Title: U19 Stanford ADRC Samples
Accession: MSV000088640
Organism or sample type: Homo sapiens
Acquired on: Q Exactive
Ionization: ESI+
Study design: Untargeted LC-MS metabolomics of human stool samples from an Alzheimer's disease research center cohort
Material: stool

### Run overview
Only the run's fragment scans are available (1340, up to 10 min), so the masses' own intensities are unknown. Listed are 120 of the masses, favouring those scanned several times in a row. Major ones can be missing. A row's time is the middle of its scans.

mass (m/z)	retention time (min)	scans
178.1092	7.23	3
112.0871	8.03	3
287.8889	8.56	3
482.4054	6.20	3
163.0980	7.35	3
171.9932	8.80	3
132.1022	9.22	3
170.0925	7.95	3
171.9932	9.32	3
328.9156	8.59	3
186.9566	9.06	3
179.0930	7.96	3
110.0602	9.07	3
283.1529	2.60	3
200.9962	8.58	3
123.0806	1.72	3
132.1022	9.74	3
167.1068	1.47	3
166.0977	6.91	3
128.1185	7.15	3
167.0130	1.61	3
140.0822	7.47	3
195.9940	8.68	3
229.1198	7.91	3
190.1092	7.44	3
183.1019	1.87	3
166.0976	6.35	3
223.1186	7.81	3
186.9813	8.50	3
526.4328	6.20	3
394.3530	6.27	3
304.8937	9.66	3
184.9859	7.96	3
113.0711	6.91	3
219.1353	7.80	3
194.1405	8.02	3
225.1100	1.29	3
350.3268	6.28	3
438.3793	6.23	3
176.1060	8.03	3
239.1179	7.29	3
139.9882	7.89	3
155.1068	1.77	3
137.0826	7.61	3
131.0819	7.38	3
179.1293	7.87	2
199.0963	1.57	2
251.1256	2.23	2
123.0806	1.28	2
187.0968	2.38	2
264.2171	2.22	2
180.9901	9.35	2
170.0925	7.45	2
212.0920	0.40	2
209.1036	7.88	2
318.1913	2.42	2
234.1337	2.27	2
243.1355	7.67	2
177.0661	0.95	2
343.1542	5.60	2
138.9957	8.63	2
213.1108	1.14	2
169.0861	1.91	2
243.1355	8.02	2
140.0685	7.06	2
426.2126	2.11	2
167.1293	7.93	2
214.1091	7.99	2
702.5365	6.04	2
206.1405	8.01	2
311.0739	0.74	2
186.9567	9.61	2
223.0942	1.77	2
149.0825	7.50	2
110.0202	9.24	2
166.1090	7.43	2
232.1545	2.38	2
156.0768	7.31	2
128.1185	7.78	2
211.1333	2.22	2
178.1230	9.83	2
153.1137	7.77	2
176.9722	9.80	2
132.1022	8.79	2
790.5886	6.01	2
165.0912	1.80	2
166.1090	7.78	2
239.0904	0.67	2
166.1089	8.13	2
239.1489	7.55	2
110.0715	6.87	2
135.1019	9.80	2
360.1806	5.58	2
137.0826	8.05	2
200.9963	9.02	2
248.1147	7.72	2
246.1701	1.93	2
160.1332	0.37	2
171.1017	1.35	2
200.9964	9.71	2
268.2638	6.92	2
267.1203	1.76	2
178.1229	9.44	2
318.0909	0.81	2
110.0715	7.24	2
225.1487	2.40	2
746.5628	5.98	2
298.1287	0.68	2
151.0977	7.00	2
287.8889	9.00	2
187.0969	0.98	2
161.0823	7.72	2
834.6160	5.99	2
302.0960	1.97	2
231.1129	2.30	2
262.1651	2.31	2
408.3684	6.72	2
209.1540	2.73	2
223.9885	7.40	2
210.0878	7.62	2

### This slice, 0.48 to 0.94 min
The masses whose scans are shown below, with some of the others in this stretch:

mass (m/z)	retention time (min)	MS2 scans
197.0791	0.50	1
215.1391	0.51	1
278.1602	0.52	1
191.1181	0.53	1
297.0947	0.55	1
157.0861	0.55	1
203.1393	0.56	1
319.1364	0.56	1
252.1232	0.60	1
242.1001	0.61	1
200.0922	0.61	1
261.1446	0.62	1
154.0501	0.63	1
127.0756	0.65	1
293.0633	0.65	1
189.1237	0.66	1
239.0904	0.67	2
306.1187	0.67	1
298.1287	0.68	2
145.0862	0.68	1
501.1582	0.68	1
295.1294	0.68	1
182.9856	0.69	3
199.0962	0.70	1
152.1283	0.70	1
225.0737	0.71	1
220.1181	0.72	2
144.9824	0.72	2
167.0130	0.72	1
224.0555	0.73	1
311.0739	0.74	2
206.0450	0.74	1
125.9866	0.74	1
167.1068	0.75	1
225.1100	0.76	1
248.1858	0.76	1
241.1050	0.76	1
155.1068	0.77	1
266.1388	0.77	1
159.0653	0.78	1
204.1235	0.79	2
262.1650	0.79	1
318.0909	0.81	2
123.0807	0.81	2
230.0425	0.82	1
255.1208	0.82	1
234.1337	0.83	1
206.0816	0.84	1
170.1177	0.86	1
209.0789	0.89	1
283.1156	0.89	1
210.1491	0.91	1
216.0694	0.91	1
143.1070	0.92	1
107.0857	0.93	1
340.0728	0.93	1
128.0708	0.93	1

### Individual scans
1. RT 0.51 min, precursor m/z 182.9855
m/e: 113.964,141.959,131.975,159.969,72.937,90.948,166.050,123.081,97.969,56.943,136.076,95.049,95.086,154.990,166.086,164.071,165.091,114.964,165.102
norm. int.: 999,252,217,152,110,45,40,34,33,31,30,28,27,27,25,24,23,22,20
Likely inorganic or metal-containing ion. (p = 0.80)

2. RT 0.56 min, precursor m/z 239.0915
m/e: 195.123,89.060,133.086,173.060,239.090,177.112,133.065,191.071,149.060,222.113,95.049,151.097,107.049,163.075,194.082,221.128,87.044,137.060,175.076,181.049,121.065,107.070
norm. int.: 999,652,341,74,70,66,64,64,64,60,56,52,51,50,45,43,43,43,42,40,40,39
Ion C12H15O5+, likely [M+H]+ of C12H14O5; structure open.

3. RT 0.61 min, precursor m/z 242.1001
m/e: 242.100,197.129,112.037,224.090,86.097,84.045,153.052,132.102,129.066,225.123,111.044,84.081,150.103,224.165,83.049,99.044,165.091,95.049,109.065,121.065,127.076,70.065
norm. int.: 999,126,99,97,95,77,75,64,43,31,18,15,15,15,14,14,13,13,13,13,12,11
The ion is C9H17NNaO5+. (p = 1.00).
Assigned peaks:
  70.065 C4H8N+
  83.049 C5H7O+
  84.045 C4H6NO+
  84.081 C5H10N+
  86.097 C5H12N+
  95.049 C6H7O+
  99.044 C5H7O2+
  109.065 C7H9O+
  111.044 C6H7O2+
  112.037 C3H7NNaO2+
  121.065 C8H9O+
  127.076 C7H11O2+
  132.102 C6H14NO2+
  153.052 C6H10NaO3+ (loss of C3H7NO2)
  224.090 C9H15NNaO4+ (loss of H2O)
  242.100 C9H17NNaO5+ precursor

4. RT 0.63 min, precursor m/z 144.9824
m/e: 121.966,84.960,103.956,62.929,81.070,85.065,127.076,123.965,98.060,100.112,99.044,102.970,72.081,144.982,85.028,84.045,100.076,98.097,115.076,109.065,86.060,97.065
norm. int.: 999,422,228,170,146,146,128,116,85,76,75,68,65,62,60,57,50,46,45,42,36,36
Likely inorganic or metal-containing ion. A better scan would help confirm this. (p = 0.78)

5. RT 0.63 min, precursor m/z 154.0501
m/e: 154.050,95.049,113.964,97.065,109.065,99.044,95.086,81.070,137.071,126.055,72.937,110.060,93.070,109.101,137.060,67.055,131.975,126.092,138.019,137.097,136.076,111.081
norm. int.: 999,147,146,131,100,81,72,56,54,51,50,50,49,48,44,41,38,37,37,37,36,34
Tentative composition C7H8NO3+.

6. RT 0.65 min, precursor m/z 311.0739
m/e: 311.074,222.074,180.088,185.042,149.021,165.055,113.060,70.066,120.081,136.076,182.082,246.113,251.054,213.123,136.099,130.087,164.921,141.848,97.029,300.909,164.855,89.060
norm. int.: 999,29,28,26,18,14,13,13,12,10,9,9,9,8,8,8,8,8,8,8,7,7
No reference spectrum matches. No confident formula. Mass differences fit C2H4O2 to 251.054, C6H10O5 to 149.021. Low-mass fragments fit 136.076 C8H10NO+, 130.087 C6H12NO2+, 120.081 C8H10N+, 113.060 C6H9O2+, 97.029 C5H5O2+, 89.060 C4H9O2+, 70.066 C4H8N+.

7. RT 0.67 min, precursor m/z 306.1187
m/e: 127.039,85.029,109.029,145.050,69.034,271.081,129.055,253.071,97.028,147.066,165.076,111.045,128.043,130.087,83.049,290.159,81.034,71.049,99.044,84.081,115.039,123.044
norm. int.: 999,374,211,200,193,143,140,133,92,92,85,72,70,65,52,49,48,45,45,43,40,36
The ion is C12H20NO8+. (p = 1.00).
Assigned peaks:
  69.034 C4H5O+
  71.049 C4H7O+
  81.034 C5H5O+
  83.049 C5H7O+
  85.029 C4H5O2+
  97.028 C5H5O2+
  99.044 C5H7O2+
  109.029 C6H5O2+
  111.045 C6H7O2+
  127.039 C6H7O3+
  129.055 C6H9O3+
  145.050 C6H9O4+
  147.066 C6H11O4+
  165.076 C6H13O5+
  253.071 C12H13O6+ (loss of 2 H2O + NH3)
  271.081 C12H15O7+ (loss of H2O + NH3)

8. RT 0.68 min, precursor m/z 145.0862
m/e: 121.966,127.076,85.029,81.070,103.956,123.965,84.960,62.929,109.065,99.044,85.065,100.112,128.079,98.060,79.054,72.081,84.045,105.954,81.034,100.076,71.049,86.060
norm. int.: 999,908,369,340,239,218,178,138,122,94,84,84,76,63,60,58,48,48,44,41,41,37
Ion C7H13O3+, likely [M+H]+ of C7H12O3; structure open. Much of the strong signal is not assigned to this ion.

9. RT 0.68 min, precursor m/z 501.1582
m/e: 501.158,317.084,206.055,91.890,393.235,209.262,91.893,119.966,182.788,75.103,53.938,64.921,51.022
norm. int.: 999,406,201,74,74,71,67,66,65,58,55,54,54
Ion C20H30NaO13+, likely [M+Na]+ of C20H30O13; structure open.

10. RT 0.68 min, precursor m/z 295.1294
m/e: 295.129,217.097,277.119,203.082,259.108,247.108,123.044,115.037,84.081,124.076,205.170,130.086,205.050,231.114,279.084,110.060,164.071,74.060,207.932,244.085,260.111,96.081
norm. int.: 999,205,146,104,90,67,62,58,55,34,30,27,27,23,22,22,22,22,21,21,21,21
Ion C14H19N2O5+, likely [M+H]+ of C14H18N2O5; structure open. (p = 0.82).
Assigned peaks:
  74.060 C3H8NO+
  84.081 C5H10N+
  96.081 C6H10N+
  110.060 C6H8NO+
  123.044 C7H7O2+
  124.076 C7H10NO+
  130.086 C6H12NO2+
  164.071 C9H10NO2+
  203.082 C11H11N2O2+ (loss of C3H8O3)
  205.050 C11H9O4+ (loss of C3H10N2O)
  217.097 C12H13N2O2+ (loss of C2H6O3)
  231.114 C13H15N2O2+ (loss of CH2O2 + H2O)
  244.085 C13H12N2O3+•
  247.108 C13H15N2O3+ (loss of CH4O2)
  259.108 C14H15N2O3+ (loss of 2 H2O)
  277.119 C14H17N2O4+ (loss of H2O)
  295.129 C14H19N2O5+ precursor

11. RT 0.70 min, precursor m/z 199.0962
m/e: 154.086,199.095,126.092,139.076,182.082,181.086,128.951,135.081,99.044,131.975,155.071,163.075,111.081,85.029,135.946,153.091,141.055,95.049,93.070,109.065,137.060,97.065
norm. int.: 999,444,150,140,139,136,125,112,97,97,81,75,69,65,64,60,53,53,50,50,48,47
The ion is C10H15O4+. Much of the strong signal is not assigned to this ion.

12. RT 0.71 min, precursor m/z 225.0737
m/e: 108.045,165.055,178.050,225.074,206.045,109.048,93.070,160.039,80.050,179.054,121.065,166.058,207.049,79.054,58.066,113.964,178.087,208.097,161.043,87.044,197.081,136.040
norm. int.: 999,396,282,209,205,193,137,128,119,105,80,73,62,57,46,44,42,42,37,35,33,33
Tentative composition C9H14NaO5+. Another ion of the same compound would help confirm this. Much of the strong signal is not assigned to this ion.

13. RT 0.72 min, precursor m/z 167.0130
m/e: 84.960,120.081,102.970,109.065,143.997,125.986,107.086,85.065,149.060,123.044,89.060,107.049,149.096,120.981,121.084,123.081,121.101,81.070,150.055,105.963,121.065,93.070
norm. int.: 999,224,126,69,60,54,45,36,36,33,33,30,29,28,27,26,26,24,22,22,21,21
Probably not a sample metabolite as such: calcium adduct ion, CaC5H7N2O2+. (p = 0.54)

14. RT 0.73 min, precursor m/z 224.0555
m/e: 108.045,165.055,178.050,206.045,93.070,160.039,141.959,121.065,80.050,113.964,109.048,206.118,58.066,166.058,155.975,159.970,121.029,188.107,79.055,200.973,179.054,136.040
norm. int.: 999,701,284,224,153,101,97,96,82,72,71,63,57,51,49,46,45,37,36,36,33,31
The ion is C10H10NO5+. (p = 0.98).
Assigned peaks:
  80.050 C5H6N+
  93.070 C7H9+
  108.045 C6H6NO+
  121.029 C7H5O2+
  121.065 C8H9O+
  160.039 C9H6NO2+ (loss of CH2O2 + H2O)
  165.055 C9H9O3+ (loss of CHNO2)
  178.050 C9H8NO3+ (loss of CH2O2)
  206.045 C10H8NO4+ (loss of H2O)
Candidates for C10H9NO5 [M+H]+, with the chance of each:
  O=Cc1ccc2n1C(CC(=O)O)C(=O)OC2 (in silico), p=10%
  O=C1C=CC(=NC(CC(=O)O)C(=O)O)C=C1 (in silico), p=3%
  other, p=87%

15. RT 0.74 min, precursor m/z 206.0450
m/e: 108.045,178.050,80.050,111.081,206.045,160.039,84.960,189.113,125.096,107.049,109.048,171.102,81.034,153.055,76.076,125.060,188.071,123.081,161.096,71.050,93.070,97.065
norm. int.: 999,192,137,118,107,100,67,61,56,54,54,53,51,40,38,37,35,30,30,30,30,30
Tentative composition C10H8NO4+. (p = 0.68).
Assigned peaks:
  81.034 C5H5O+
  107.049 C7H7O+ (loss of C3HNO3)
  108.045 C6H6NO+ (loss of C4H2O3)
  160.039 C9H6NO2+ (loss of CH2O2)
  178.050 C9H8NO3+ (loss of CO)
  206.045 C10H8NO4+ precursor
Candidates for C10H7NO4 [M+H]+, with the chance of each:
  N#CCC12C=CC(O1)C1C(=O)OC(=O)C12, p=5%
  7-amino-1,6-benzodioxocine-2,5-dione, Nc1cccc2c1OC(=O)C=CC(=O)O2, p=5%
  other, p=90%

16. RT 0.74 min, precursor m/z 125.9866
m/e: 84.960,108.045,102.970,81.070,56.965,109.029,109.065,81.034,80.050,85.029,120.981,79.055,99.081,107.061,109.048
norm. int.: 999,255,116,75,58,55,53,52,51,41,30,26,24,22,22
Probably not a sample metabolite as such: calcium adduct ion, CaC3H4NO2+. (p = 0.65)

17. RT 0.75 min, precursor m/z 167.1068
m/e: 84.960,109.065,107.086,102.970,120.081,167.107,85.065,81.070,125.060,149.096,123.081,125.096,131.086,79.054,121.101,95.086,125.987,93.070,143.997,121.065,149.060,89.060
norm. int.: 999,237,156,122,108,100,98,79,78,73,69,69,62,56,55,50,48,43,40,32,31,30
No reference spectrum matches. No confident formula. Mass differences fit C2H4O2 to 107.086. Low-mass fragments fit 149.096 C10H13O+, 125.096 C8H13O+, 125.060 C7H9O2+, 123.081 C8H11O+, 121.101 C9H13+, 120.081 C8H10N+, 109.065 C7H9O+, 107.086 C8H11+, 95.086 C7H11+, 85.065 C5H9O+, 81.070 C6H9+, 79.054 C6H7+.

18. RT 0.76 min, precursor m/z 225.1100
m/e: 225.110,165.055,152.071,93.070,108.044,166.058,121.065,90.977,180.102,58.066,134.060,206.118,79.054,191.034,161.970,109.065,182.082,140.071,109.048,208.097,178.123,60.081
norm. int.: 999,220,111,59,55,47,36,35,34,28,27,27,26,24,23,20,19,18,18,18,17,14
The ion is C10H18NaO4+. A better scan would help confirm this.

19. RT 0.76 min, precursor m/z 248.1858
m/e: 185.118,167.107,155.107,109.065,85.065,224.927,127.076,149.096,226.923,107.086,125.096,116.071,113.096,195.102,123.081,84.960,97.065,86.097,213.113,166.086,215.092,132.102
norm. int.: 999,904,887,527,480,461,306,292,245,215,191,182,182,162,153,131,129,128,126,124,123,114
Ion C12H26NO4+, likely [M+NH4]+ of C12H22O4; structure open. (p = 0.89).
Assigned peaks:
  85.065 C5H9O+
  97.065 C6H9O+
  107.086 C8H11+
  109.065 C7H9O+
  113.096 C7H13O+
  123.081 C8H11O+
  125.096 C8H13O+
  127.076 C7H11O2+
  149.096 C10H13O+
  155.107 C9H15O2+
  167.107 C10H15O2+
  185.118 C10H17O3+

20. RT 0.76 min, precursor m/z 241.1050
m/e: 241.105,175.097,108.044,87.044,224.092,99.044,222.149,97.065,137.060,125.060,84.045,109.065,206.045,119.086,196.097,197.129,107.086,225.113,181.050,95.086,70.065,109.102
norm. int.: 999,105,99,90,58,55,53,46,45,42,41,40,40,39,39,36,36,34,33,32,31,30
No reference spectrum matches. No confident formula. Low-mass fragments fit 109.102 C8H13+, 108.044 C6H6NO+, 99.044 C5H7O2+, 97.065 C6H9O+, 95.086 C7H11+, 87.044 C4H7O2+, 84.045 C4H6NO+, 70.065 C4H8N+.

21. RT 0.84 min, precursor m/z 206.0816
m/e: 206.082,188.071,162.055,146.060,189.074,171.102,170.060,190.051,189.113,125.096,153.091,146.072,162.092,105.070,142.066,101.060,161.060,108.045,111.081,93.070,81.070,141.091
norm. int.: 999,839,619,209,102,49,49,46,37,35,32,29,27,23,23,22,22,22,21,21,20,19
The ion is C11H12NO3+. (p = 1.00).
Assigned peaks:
  146.060 C9H8NO+ (loss of C2H4O2)
  162.055 C9H8NO2+ (loss of C2H4O)
  170.060 C11H8NO+ (loss of 2 H2O)
  188.071 C11H10NO2+ (loss of H2O)
  190.051 C10H8NO3+ (loss of CH4)
  206.082 C11H12NO3+ precursor
Candidates for C11H11NO3 [M+H]+, with the chance of each:
  Indolelactic acid, O=C(O)C(O)Cc1c[nH]c2ccccc12, p=16%
  3-(5-hydroxy-1H-indol-3-yl)propanoic acid, O=C(O)CCc1c[nH]c2ccc(O)cc12, p=6%
  other, p=78%

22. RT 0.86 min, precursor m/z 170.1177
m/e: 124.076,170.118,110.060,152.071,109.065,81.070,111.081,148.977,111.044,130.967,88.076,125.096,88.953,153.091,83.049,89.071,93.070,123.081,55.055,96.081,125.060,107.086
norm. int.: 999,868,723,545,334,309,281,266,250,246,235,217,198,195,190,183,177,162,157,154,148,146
Ion C9H16NO2+, likely [M+H]+ of C9H15NO2; structure open. (p = 0.75).
Assigned peaks:
  55.055 C4H7+
  81.070 C6H9+ (loss of C3H7NO2)
  83.049 C5H7O+ (loss of C4H9NO)
  88.076 C4H10NO+ (loss of C5H6O)
  93.070 C7H9+ (loss of C2H7NO2)
  96.081 C6H10N+ (loss of C3H6O2)
  107.086 C8H11+ (loss of CH5NO2)
  109.065 C7H9O+ (loss of C2H7NO)
  110.060 C6H8NO+ (loss of C3H8O)
  111.044 C6H7O2+ (loss of C3H9N)
  111.081 C7H11O+ (loss of C2H5NO)
  123.081 C8H11O+ (loss of CH5NO)
  124.076 C7H10NO+ (loss of C2H6O)
  125.060 C7H9O2+ (loss of C2H7N)
  125.096 C8H13O+ (loss of CH3NO)
  153.091 C9H13O2+ (loss of NH3)
  170.118 C9H16NO2+ precursor

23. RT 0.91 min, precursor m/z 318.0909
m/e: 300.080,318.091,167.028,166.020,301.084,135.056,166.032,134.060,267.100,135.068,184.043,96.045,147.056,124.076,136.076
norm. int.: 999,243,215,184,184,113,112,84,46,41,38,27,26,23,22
Ion C15H16N3O3S+, likely [M+H]+ of C15H15N3O3S; structure open. (p = 0.86). Class: Benzimidazoles.
Assigned peaks:
  134.060 C8H8NO+
  135.056 C7H7N2O+
  166.020 C7H6N2OS+•
  166.032 C8H8NOS+
  167.028 C7H7N2OS+
  300.080 C15H14N3O2S+ (loss of H2O)
  318.091 C15H16N3O3S+ precursor
Candidates for C15H15N3O3S [M+H]+, with the chance of each:
  Cc1c(CSc2nc3ccc(O)cc3[nH]2)[nH]cc(CO)c1=O (in silico), p=10%
  other, p=90%

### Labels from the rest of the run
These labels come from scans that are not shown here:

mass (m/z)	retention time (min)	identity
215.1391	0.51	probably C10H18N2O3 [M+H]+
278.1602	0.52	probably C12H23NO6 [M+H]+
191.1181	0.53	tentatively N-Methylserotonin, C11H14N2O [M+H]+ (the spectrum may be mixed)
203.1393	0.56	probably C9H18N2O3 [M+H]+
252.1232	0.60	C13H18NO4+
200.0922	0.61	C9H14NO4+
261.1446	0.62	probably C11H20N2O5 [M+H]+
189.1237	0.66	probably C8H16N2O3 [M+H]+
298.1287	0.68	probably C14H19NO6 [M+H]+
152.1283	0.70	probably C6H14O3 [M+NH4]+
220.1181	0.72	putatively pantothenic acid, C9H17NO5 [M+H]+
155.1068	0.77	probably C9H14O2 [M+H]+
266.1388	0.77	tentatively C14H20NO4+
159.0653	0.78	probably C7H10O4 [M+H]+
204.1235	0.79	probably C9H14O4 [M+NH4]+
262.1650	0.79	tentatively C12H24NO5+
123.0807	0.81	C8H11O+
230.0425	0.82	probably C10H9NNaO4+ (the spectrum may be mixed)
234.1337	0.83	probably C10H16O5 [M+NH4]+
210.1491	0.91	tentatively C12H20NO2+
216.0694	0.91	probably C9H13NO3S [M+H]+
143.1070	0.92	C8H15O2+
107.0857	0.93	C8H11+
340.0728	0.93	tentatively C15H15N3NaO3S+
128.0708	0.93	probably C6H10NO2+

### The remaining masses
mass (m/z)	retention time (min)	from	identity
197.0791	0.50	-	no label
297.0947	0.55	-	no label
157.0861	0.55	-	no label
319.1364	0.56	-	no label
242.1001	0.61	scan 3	C9H17NNaO5+
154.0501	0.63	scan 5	tentatively C7H8NO3+
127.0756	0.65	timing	probably [M+H-H2O]+ of the molecule that gives 145.0862 (C7H12O3)
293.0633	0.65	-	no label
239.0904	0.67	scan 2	probably C12H14O5 [M+H]+
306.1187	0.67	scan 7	C12H20NO8+
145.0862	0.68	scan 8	probably C7H12O3 [M+H]+ (the spectrum may be mixed)
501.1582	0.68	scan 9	probably C20H30O13 [M+Na]+
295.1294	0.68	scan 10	probably C14H18N2O5 [M+H]+
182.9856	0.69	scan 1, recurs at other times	probably an inorganic or metal-containing ion (perhaps background, or a peak's tail)
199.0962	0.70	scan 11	probably C10H15O4+ (the spectrum may be mixed)
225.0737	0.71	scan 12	tentatively C9H14NaO5+ (the spectrum may be mixed)
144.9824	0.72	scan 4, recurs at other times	probably an inorganic or metal-containing ion (perhaps background, or a peak's tail)
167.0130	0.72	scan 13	probably a calcium adduct ion
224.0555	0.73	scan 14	C10H10NO5+
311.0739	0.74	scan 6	no label
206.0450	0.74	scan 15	tentatively C10H8NO4+
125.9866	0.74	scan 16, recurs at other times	probably a calcium adduct ion (perhaps background, or a peak's tail)
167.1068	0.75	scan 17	no label
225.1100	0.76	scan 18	probably C10H18NaO4+
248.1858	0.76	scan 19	probably C12H22O4 [M+NH4]+
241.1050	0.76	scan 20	no label
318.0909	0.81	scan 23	probably C15H15N3O3S [M+H]+
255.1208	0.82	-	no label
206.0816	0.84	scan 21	C11H12NO3+
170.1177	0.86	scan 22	probably C9H15NO2 [M+H]+
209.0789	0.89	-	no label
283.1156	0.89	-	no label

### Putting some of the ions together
- At 0.68 min, 2 masses probably come from one molecule, C7H12O3: 145.0862 [M+H]+ and 127.0756 [M+H-H2O]+.